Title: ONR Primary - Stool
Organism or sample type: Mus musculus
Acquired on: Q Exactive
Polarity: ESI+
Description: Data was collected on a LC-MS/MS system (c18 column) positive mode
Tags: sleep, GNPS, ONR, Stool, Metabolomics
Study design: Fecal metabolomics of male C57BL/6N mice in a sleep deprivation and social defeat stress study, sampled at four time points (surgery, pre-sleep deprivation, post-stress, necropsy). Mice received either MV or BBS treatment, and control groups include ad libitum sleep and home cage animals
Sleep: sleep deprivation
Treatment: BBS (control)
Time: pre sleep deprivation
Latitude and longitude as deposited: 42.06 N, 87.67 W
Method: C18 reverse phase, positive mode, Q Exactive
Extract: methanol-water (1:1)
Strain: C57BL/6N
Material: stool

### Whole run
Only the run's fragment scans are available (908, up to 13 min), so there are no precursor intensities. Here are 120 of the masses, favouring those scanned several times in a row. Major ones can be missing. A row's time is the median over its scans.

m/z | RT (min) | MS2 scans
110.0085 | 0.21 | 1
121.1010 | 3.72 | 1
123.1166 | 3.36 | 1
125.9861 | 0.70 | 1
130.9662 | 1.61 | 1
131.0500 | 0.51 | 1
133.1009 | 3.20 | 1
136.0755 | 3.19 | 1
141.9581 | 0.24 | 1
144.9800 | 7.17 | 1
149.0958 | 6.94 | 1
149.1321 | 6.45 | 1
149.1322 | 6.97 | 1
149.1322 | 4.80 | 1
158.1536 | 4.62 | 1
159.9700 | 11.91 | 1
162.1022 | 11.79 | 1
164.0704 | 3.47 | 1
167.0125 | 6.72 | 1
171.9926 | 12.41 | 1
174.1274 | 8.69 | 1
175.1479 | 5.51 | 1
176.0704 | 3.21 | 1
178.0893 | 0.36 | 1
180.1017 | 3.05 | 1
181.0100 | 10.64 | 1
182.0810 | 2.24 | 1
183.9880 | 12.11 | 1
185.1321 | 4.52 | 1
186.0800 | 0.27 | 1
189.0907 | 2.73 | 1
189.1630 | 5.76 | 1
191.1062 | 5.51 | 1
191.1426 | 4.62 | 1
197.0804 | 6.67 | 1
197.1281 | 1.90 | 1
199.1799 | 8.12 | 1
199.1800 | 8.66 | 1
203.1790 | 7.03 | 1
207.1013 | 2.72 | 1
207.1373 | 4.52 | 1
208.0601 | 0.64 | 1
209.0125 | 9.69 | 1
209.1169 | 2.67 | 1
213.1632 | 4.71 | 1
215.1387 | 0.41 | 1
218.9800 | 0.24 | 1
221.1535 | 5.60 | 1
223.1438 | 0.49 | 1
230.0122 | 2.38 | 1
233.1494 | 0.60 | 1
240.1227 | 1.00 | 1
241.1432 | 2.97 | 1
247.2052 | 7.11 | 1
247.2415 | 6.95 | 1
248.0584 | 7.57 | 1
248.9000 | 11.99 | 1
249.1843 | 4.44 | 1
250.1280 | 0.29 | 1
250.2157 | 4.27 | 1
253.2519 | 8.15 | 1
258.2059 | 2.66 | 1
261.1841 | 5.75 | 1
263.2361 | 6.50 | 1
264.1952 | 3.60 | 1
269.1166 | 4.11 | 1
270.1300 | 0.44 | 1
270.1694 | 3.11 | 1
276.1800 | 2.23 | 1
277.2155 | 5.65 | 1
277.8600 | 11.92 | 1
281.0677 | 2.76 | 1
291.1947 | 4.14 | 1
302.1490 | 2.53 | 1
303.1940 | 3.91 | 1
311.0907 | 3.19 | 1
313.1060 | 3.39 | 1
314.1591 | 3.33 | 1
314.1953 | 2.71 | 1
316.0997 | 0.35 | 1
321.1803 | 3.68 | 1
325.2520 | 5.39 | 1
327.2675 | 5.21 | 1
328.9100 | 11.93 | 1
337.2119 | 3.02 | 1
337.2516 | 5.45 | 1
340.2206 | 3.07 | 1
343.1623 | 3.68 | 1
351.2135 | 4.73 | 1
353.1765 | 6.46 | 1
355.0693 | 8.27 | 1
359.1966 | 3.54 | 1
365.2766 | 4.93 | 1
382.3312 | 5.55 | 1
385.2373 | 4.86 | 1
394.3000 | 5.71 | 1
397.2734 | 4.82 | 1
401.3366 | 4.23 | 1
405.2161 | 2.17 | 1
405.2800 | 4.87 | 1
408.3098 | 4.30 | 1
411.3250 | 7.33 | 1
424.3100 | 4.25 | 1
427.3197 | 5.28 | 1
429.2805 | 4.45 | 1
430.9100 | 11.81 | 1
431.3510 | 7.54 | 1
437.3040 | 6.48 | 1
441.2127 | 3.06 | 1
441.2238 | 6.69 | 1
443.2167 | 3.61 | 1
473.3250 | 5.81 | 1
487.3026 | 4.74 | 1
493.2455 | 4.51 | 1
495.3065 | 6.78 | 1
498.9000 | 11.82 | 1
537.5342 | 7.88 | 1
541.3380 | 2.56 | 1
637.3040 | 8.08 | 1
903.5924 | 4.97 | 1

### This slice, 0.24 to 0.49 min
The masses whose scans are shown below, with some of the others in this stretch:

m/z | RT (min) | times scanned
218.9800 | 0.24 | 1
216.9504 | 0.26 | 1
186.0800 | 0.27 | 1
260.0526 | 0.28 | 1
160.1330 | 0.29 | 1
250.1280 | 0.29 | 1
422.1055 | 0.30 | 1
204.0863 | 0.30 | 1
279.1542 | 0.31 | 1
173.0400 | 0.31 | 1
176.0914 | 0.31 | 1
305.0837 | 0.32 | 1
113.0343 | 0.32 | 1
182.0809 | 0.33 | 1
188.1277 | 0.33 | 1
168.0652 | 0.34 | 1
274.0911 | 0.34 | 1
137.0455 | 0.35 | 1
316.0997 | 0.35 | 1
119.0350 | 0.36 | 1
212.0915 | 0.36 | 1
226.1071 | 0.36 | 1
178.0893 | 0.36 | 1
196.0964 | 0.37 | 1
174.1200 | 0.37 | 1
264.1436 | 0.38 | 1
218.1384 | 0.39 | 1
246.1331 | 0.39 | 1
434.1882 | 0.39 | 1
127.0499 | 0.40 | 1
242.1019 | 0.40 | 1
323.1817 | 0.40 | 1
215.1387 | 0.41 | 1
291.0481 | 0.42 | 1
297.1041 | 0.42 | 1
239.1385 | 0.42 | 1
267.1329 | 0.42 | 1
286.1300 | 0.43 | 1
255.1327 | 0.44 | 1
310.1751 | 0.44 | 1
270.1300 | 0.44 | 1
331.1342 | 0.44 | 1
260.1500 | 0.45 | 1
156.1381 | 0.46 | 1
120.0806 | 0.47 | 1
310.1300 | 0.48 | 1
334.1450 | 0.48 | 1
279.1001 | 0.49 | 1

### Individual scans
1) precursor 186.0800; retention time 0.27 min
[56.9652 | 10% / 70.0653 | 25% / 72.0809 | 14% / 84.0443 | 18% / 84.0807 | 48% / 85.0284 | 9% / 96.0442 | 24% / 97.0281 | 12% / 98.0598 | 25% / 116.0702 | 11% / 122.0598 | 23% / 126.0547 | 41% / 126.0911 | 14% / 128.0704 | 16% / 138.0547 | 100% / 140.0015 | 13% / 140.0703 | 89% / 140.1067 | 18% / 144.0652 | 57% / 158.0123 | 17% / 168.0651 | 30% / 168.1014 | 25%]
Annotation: Small ions: 140.1067 C8H14NO+, 126.0911 C7H12NO+, 84.0807 C5H10N+, 72.0809 C4H10N+, 70.0653 C4H8N+. Often a marker: 84.0807 (lysine or pipecolate immonium), 70.0653 (proline immonium); isomers are possible.

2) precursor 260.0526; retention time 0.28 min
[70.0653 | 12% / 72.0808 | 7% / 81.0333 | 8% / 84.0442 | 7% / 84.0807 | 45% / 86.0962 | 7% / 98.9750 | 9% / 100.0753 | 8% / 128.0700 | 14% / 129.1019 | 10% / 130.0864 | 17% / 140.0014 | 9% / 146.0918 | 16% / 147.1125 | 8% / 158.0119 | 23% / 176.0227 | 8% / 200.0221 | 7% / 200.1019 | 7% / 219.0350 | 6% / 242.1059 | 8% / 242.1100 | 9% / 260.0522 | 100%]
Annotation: Tentative composition C6H15NO8P+. This spectrum alone may not be enough to confirm it.
Peak formulas, by exact mass:
70.0653: C4H8N+
72.0808: C4H10N+
81.0333: C5H5O+
84.0442: C4H6NO+
84.0807: C5H10N+
86.0962: C5H12N+
100.0753: C5H10NO+
128.0700: C6H10NO2+
130.0864: C6H12NO2+
260.0522: precursor
Chance of each structure for C6H14NO8P [M+H]+:
glycero-3-phosphoserine, NC(COP(=O)(O)OCC(O)CO)C(=O)O (0.46)
other (0.54)

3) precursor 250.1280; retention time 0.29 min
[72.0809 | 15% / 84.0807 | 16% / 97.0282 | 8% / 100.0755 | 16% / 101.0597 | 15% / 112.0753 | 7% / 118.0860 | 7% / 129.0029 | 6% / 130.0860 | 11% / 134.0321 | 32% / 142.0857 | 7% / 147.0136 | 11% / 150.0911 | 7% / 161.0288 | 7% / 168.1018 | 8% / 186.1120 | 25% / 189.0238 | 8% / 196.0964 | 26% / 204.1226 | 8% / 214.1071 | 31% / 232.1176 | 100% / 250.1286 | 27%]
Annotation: C10H20NO6+; most likely C10H19NO6 as [M+H]+. No structure assigned.
Peak formulas, by exact mass:
72.0809: C4H10N+
84.0807: C5H10N+
97.0282: C5H5O2+
100.0755: C5H10NO+
101.0597: C5H9O2+
112.0753: C6H10NO+
118.0860: C5H12NO2+
130.0860: C6H12NO2+
142.0857: C7H12NO2+
150.0911: C9H12NO+
168.1018: C9H14NO2+
186.1120: C9H16NO3+ (CH2O2 + H2O lost)
196.0964: C10H14NO3+ (3 H2O lost)
204.1226: C9H18NO4+ (CH2O2 lost)
214.1071: C10H16NO4+ (2 H2O lost)
232.1176: C10H18NO5+ (H2O lost)
250.1286: precursor
Chance of each structure for C10H19NO6 [M+H]+:
CC(C)C(NCC1(O)OCC(O)C1O)C(=O)O (in silico) (0.12)
CC(C)C(NCC(=O)C(O)C(O)CO)C(=O)O (0.08)
other (0.80)

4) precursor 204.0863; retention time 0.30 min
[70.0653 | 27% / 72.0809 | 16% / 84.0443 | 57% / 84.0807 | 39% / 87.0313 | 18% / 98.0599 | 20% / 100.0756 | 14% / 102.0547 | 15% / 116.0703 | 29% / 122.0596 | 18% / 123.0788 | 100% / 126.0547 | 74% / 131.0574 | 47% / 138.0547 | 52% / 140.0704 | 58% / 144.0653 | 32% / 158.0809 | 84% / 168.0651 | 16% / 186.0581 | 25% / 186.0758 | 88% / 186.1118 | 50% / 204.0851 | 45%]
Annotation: Ion formula C8H14NO5+; adduct and structure open.
Peak formulas, by exact mass:
70.0653: C4H8N+
72.0809: C4H10N+
84.0443: C4H6NO+
84.0807: C5H10N+
98.0599: C5H8NO+
100.0756: C5H10NO+
102.0547: C4H8NO2+
116.0703: C5H10NO2+ (C3H4O3 lost)
122.0596: C7H8NO+
126.0547: C6H8NO2+ (C2H6O3 lost)
138.0547: C7H8NO2+
140.0704: C7H10NO2+ (CH2O2 + H2O lost)
144.0653: C6H10NO3+ (C2H4O2 lost)
158.0809: C7H12NO3+ (CH2O2 lost)
168.0651: C8H10NO3+ (2 H2O lost)
186.0758: C8H12NO4+ (H2O lost)
204.0851: precursor

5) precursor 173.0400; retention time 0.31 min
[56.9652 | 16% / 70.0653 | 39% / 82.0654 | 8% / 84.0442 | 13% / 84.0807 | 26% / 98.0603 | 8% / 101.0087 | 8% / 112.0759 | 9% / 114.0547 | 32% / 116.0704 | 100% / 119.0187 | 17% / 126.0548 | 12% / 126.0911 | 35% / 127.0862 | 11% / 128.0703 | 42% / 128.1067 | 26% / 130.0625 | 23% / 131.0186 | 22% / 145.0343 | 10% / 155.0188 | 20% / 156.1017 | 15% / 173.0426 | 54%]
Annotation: Small ions: 98.0603 C5H8NO+, 82.0654 C5H8N+, 70.0653 C4H8N+. Often a marker: 70.0653 (proline immonium); isomers are possible.

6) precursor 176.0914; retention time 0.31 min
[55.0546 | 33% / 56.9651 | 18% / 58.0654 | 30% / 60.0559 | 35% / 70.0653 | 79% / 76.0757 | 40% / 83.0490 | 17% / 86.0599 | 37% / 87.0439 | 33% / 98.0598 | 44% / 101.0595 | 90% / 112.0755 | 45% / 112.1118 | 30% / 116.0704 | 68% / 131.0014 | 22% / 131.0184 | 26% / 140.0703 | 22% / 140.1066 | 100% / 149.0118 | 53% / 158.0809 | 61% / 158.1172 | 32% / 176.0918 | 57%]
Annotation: C7H14NO4+; most likely C7H13NO4 as [M+H]+. No structure assigned. Likely class: Carboxylic acids and derivatives.
Peak formulas, by exact mass:
55.0546: C4H7+
58.0654: C3H8N+
70.0653: C4H8N+
76.0757: C3H10NO+
83.0490: C5H7O+ (C2H7NO3 lost)
86.0599: C4H8NO+ (C3H6O3 lost)
87.0439: C4H7O2+ (C3H7NO2 lost)
98.0598: C5H8NO+ (C2H6O3 lost)
101.0595: C5H9O2+ (C2H5NO2 lost)
112.0755: C6H10NO+ (CH2O2 + H2O lost)
116.0704: C5H10NO2+ (C2H4O2 lost)
140.0703: C7H10NO2+ (2 H2O lost)
158.0809: C7H12NO3+ (H2O lost)
176.0918: precursor
Chance of each structure for C7H13NO4 [M+H]+:
Spermidic acid, O=C(O)CCCNCCC(=O)O (0.15)
CC(CC(=O)O)NC(C)C(=O)O (0.05)
other (0.80)

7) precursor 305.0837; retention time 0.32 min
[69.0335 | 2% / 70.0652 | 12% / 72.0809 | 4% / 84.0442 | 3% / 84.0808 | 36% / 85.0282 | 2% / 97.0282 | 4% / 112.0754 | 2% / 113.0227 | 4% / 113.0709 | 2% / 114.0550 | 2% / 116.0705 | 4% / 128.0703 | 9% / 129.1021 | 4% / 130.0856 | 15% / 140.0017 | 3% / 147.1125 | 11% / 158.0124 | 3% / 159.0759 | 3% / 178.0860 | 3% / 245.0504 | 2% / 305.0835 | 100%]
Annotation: Small ions: 159.0759 C6H11N2O3+, 128.0703 C6H10NO2+, 116.0705 C5H10NO2+, 113.0709 C5H9N2O+, 113.0227 C5H5O3+, 112.0754 C6H10NO+, 97.0282 C5H5O2+, 85.0282 C4H5O2+, 84.0808 C5H10N+, 84.0442 C4H6NO+, 72.0809 C4H10N+, 70.0652 C4H8N+, 69.0335 C4H5O+. Often a marker: 84.0808 (lysine or pipecolate immonium), 70.0652 (proline immonium); isomers are possible.

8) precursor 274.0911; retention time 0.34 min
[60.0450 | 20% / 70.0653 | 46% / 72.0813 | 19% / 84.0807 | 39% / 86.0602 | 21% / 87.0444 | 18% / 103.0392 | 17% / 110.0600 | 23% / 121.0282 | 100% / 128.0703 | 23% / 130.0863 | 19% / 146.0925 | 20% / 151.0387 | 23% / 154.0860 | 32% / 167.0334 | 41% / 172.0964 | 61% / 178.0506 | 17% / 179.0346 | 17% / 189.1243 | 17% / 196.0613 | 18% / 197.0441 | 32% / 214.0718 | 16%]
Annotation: Tentatively N-acetylneuraminate, CC(=O)NC1C(O)CC(O)(C(=O)O)OC1C(O)C(O)CO or a related isomer (C11H19NO9, [M+H-2H2O]+).
Peak formulas, by exact mass:
60.0450: C2H6NO+
70.0653: C4H8N+
72.0813: C4H10N+
84.0807: C5H10N+
86.0602: C4H8NO+
87.0444: C4H7O2+
103.0392: C4H7O3+
110.0600: C6H8NO+
121.0282: C7H5O2+
128.0703: C6H10NO2+
130.0863: C6H12NO2+
151.0387: C8H7O3+
154.0860: C8H12NO2+
167.0334: C8H7O4+
172.0964: C8H14NO3+
178.0506: C9H8NO3+
179.0346: C9H7O4+
197.0441: C9H9O5+ (C2H7NO2 lost)
Chance of each structure:
N-acetylneuraminate, CC(=O)NC1C(O)CC(O)(C(=O)O)OC1C(O)C(O)CO as [M+H-2H2O]+ (0.48)
5-N-Acetyl-2-deoxy-2,3-didehydro-neuraminic acid, CC(=O)NC1C(O)C=C(C(=O)O)OC1C(O)C(O)CO as [M+H-H2O]+ (0.21)
N-acetyl-2,7-anhydro-alpha-neuraminic acid, CC(=O)NC1C(O)CC2(C(=O)O)OC(C(O)CO)C1O2 as [M+H-H2O]+ (0.04)
Aceneuramic acid, CC(=O)NC(C(O)CC(=O)C(=O)O)C(O)C(O)C(O)CO as [M+H-2H2O]+ (0.04)
CC(=O)NC1C2CC(O)(OC1C(O)C(O)CO)C(=O)O2 as [M+H-H2O]+ (0.03)
other (0.20)

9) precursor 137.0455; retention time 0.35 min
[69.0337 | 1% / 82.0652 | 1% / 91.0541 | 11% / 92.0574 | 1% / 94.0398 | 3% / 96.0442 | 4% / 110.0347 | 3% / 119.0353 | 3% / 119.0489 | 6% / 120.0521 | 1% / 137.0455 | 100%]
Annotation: Ion formula C5H5N4O+; adduct and structure open.

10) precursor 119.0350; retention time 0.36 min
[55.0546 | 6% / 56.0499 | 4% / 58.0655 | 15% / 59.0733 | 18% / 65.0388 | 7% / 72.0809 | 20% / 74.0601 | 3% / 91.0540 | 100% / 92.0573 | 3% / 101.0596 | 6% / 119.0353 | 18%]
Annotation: Ion formula C5H3N4+; adduct and structure open. Another ion of the same compound would help confirm this.

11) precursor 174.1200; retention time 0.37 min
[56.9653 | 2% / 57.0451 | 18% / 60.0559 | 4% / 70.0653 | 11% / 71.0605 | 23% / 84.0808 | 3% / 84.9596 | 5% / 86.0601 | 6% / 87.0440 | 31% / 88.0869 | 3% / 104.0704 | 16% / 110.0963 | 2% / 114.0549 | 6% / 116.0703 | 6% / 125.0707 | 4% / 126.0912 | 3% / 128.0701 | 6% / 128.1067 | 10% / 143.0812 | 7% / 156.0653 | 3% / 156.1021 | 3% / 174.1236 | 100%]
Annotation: Not annotated.

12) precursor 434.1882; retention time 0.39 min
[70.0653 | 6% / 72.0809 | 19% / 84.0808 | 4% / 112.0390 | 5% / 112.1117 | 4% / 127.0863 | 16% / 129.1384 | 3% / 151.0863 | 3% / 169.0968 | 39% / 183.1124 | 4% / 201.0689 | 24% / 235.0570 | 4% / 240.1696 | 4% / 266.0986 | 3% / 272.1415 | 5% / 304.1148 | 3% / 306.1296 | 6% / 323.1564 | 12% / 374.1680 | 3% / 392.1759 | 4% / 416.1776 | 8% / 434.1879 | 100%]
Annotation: C17H32N5O4S2+; most likely C17H31N5O4S2 as [M+H]+. No structure assigned. Likely class: Carboxylic acids and derivatives.
Peak formulas, by exact mass:
70.0653: C4H8N+
72.0809: C4H10N+
84.0808: C5H10N+
112.0390: C5H6NO2+
112.1117: C7H14N+
127.0863: C6H11N2O+
129.1384: C7H17N2+
151.0863: C8H11N2O+
169.0968: C8H13N2O2+
183.1124: C9H15N2O2+
240.1696: C12H22N3O2+
266.0986: C9H20N3O2S2+
272.1415: C12H22N3O2S+
304.1148: C12H22N3O2S2+
306.1296: C12H24N3O2S2+
323.1564: C12H27N4O2S2+
374.1680: C15H28N5O2S2+ (C2H4O2 lost)
416.1776: C17H30N5O3S2+ (H2O lost)
434.1879: precursor

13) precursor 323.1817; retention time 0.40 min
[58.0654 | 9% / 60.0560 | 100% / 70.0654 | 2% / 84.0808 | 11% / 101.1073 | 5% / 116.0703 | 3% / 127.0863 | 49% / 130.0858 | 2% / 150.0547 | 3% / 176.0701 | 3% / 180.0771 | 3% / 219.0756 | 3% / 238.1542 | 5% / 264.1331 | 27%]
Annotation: Tentative composition C14H23N6O3+.
Peak formulas, by exact mass:
58.0654: C3H8N+
84.0808: C5H10N+
101.1073: C5H13N2+
127.0863: C6H11N2O+
238.1542: C12H20N3O2+ (C2H3N3O lost)
264.1331: C13H18N3O3+ (CH5N3 lost)

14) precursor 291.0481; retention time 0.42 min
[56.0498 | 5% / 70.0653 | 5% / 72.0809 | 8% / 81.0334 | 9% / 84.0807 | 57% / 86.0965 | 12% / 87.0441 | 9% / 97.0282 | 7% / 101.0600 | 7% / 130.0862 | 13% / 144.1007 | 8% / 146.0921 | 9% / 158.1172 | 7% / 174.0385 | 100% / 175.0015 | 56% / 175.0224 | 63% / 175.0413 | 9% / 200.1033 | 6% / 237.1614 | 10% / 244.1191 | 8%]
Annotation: [M+K]+ of C10H12N4O4, probably Deoxyinosine, O=c1[nH]cnc2c1ncn2C1CC(O)C(CO)O1.
Peak formulas, by exact mass:
56.0498: C3H6N+
70.0653: C4H8N+
72.0809: C4H10N+
81.0334: C5H5O+
84.0807: C5H10N+
87.0441: C4H7O2+
97.0282: C5H5O2+
101.0600: C5H9O2+
174.0385: C4H6N4O4+•
Chance of each structure for C10H12N4O4 [M+K]+:
Deoxyinosine, O=c1[nH]cnc2c1ncn2C1CC(O)C(CO)O1 (0.72)
other (0.28)

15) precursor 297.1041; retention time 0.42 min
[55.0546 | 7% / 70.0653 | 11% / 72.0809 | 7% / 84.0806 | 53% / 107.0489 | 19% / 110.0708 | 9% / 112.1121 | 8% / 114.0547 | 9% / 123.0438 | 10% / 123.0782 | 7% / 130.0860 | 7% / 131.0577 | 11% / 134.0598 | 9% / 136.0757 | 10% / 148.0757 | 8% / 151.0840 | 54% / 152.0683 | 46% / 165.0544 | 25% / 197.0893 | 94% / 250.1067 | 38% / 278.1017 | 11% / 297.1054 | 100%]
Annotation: C11H18N2NaO6+; most likely C11H18N2O6 as [M+Na]+. No structure assigned.
Peak formulas, by exact mass:
55.0546: C4H7+
70.0653: C4H8N+
72.0809: C4H10N+
84.0806: C5H10N+
107.0489: C7H7O+
112.1121: C7H14N+
114.0547: C5H8NO2+
123.0438: C7H7O2+
123.0782: C6H12NaO+
130.0860: C6H12NO2+
131.0577: C6H8N2Na+
134.0598: C8H8NO+
136.0757: C8H10NO+
148.0757: C9H10NO+
151.0840: C6H12N2NaO+
152.0683: C6H11NNaO2+
165.0544: C9H9O3+
197.0893: C7H14N2NaO3+
297.1054: precursor
Chance of each structure for C11H18N2O6 [M+Na]+:
CC(=O)NCCCC(NC(=O)CCC(=O)O)C(=O)O (in silico) (0.11)
other (0.89)

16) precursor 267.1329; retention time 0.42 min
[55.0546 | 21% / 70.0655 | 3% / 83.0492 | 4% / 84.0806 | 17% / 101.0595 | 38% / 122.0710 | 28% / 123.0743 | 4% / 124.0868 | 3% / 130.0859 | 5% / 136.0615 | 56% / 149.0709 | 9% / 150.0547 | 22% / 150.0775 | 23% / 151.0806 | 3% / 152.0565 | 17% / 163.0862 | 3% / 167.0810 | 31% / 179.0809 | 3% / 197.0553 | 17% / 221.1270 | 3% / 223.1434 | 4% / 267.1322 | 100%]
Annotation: C13H19N2O4+; most likely C13H18N2O4 as [M+H]+. No structure assigned. A better scan would help confirm this.
Peak formulas, by exact mass:
55.0546: C4H7+
70.0655: C4H8N+
83.0492: C5H7O+
84.0806: C5H10N+
101.0595: C5H9O2+
130.0859: C6H12NO2+
149.0709: C8H9N2O+
150.0547: C8H8NO2+
163.0862: C9H11N2O+
167.0810: C8H11N2O2+
179.0809: C9H11N2O2+ (C4H8O2 lost)
197.0553: C8H9N2O4+ (C5H10 lost)
223.1434: C12H19N2O2+ (CO2 lost)
267.1322: precursor

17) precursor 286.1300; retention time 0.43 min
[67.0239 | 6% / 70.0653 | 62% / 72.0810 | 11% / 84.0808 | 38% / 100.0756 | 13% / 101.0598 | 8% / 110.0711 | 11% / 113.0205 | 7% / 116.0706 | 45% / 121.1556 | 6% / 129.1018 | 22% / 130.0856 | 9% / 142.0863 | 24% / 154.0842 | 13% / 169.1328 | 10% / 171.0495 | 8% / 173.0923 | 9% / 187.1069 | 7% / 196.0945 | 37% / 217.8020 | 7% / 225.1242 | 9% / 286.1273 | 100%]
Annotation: Small ions: 142.0863 C7H12NO2+, 129.1018 C6H13N2O+, 116.0706 C5H10NO2+, 110.0711 C5H8N3+, 101.0598 C5H9O2+, 100.0756 C5H10NO+, 84.0808 C5H10N+, 72.0810 C4H10N+, 70.0653 C4H8N+. Often a marker: 110.0711 (histidine immonium), 84.0808 (lysine or pipecolate immonium), 70.0653 (proline immonium); isomers are possible. Tentative formulas, best first: C13H21ClN3O2+ 0.14.

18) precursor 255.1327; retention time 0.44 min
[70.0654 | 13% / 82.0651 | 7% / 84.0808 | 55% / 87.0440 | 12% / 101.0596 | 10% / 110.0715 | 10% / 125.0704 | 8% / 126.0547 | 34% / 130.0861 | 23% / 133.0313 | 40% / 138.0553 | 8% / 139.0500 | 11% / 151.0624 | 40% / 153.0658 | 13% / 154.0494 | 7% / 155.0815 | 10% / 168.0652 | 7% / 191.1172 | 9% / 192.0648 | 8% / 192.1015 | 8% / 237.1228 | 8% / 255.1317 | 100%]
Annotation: Precursor loses H2O to 237.1228, CH2O2 + H2O to 191.1172. Small ions: 168.0652 C8H10NO3+, 155.0815 C7H11N2O2+, 154.0494 C7H8NO3+, 153.0658 C7H9N2O2+, 139.0500 C6H7N2O2+, 138.0553 C7H8NO2+, 130.0861 C6H12NO2+, 126.0547 C6H8NO2+, 125.0704 C6H9N2O+, 110.0715 C5H8N3+, 101.0596 C5H9O2+, 87.0440 C4H7O2+, 84.0808 C5H10N+, 82.0651 C5H8N+, 70.0654 C4H8N+. Often a marker: 110.0715 (histidine immonium), 84.0808 (lysine or pipecolate immonium), 70.0654 (proline immonium); isomers are possible.

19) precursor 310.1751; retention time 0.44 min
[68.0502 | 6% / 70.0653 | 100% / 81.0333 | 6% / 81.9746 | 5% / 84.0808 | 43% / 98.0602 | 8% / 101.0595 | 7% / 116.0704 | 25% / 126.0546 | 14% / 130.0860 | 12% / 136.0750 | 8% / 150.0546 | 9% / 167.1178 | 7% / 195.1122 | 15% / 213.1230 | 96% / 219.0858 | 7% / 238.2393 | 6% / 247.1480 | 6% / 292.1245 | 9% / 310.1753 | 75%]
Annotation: [M+H]+ of C15H23N3O4; probably Pro-Pro-Pro, O=C(O)C1CCCN1C(=O)C1CCCN1C(=O)C1CCCN1 or a near isomer. Likely class: Polypeptides.
Peak formulas, by exact mass:
68.0502: C4H6N+
70.0653: C4H8N+
81.0333: C5H5O+
84.0808: C5H10N+
98.0602: C5H8NO+
101.0595: C5H9O2+
116.0704: C5H10NO2+
126.0546: C6H8NO2+
130.0860: C6H12NO2+
136.0750: C8H10NO+
150.0546: C8H8NO2+
167.1178: C9H15N2O+
195.1122: C10H15N2O2+
213.1230: C10H17N2O3+ (C5H7NO lost)
310.1753: precursor

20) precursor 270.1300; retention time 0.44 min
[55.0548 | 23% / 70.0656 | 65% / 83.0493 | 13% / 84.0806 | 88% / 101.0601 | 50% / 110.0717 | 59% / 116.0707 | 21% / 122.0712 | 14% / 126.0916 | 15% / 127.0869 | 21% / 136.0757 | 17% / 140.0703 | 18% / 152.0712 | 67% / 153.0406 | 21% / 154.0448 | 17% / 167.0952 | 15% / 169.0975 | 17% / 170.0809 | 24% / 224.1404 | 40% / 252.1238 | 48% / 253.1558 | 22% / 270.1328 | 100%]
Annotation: Small ions: 126.0916 C7H12NO+, 116.0707 C5H10NO2+, 101.0601 C5H9O2+, 84.0806 C5H10N+, 83.0493 C5H7O+, 70.0656 C4H8N+, 55.0548 C4H7+. Often a marker: 84.0806 (lysine or pipecolate immonium), 70.0656 (proline immonium); isomers are possible.

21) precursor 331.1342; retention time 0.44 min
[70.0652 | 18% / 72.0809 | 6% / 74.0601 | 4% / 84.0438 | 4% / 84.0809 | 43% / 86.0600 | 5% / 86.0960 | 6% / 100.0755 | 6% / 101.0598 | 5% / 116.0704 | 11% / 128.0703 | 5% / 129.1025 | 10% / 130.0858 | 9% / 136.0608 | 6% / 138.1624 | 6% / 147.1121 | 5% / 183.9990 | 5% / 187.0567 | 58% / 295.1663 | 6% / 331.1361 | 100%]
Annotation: Small ions: 130.0858 C6H12NO2+, 129.1025 C6H13N2O+, 128.0703 C6H10NO2+, 116.0704 C5H10NO2+, 101.0598 C5H9O2+, 100.0755 C5H10NO+, 86.0960 C5H12N+, 86.0600 C4H8NO+, 84.0809 C5H10N+, 84.0438 C4H6NO+, 74.0601 C3H8NO+, 72.0809 C4H10N+, 70.0652 C4H8N+. Often a marker: 84.0809 (lysine or pipecolate immonium), 70.0652 (proline immonium); isomers are possible.

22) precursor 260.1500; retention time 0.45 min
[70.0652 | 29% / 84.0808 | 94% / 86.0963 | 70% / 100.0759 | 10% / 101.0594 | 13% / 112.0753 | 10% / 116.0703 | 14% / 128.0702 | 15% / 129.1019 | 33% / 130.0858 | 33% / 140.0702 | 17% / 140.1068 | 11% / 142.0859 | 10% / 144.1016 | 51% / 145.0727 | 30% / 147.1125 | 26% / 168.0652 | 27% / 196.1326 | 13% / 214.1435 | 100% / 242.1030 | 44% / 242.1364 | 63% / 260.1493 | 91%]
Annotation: Tentative composition C12H22NO5+.
Peak formulas, by exact mass:
70.0652: C4H8N+
84.0808: C5H10N+
86.0963: C5H12N+
100.0759: C5H10NO+
101.0594: C5H9O2+
112.0753: C6H10NO+
116.0703: C5H10NO2+
128.0702: C6H10NO2+
130.0858: C6H12NO2+
140.0702: C7H10NO2+
140.1068: C8H14NO+
142.0859: C7H12NO2+
144.1016: C7H14NO2+
196.1326: C11H18NO2+ (CH2O2 + H2O lost)
214.1435: C11H20NO3+ (CH2O2 lost)
260.1493: precursor

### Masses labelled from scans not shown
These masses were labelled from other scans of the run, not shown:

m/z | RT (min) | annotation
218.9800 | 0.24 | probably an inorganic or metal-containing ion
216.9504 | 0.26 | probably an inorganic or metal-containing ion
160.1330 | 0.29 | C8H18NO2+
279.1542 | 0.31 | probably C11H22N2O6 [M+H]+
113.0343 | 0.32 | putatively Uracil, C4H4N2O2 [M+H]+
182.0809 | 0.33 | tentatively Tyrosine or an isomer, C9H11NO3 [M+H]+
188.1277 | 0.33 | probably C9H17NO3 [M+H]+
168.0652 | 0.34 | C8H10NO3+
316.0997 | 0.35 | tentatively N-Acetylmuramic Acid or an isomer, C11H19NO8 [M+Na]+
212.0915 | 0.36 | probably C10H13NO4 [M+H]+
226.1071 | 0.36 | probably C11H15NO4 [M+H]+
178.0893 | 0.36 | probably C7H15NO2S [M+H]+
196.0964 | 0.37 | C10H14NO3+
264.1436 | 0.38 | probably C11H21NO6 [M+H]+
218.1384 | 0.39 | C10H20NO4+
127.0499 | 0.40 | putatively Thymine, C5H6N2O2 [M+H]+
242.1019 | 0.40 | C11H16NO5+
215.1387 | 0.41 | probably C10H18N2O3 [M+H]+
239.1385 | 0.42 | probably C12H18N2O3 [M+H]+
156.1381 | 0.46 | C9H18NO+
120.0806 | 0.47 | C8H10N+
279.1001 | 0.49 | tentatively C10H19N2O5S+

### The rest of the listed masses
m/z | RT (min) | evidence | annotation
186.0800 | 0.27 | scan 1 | unlabelled
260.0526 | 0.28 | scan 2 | tentatively C6H15NO8P+
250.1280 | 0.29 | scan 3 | probably C10H19NO6 [M+H]+
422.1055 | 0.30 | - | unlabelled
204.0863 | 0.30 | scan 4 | C8H14NO5+
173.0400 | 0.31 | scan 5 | unlabelled
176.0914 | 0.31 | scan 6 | probably C7H13NO4 [M+H]+
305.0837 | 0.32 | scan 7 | unlabelled
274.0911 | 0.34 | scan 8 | tentatively N-acetylneuraminate or an isomer, C11H19NO9 [M+H-2H2O]+
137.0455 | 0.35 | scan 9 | probably C5H5N4O+
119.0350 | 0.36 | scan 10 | probably C5H3N4+
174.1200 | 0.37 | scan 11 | unlabelled
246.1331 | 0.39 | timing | probably [M+H-H2O]+ of the molecule that gives 264.1436 (C11H21NO6)
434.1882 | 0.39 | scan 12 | probably C17H31N5O4S2 [M+H]+
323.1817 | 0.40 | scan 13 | tentatively C14H23N6O3+
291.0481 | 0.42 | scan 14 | likely Deoxyinosine, C10H12N4O4 [M+K]+
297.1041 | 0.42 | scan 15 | probably C11H18N2O6 [M+Na]+
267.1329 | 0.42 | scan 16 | probably C13H18N2O4 [M+H]+
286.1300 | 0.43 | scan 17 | unlabelled
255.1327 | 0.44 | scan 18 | unlabelled
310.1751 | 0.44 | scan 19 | likely Pro-Pro-Pro or an isomer, C15H23N3O4 [M+H]+
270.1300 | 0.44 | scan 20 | unlabelled
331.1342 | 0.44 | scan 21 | unlabelled
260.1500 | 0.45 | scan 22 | tentatively C12H22NO5+
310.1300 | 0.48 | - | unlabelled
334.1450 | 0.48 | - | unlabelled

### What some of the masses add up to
- At 0.38 min, 2 masses probably come from one molecule, C11H21NO6: 264.1436 [M+H]+ and 246.1331 [M+H-H2O]+.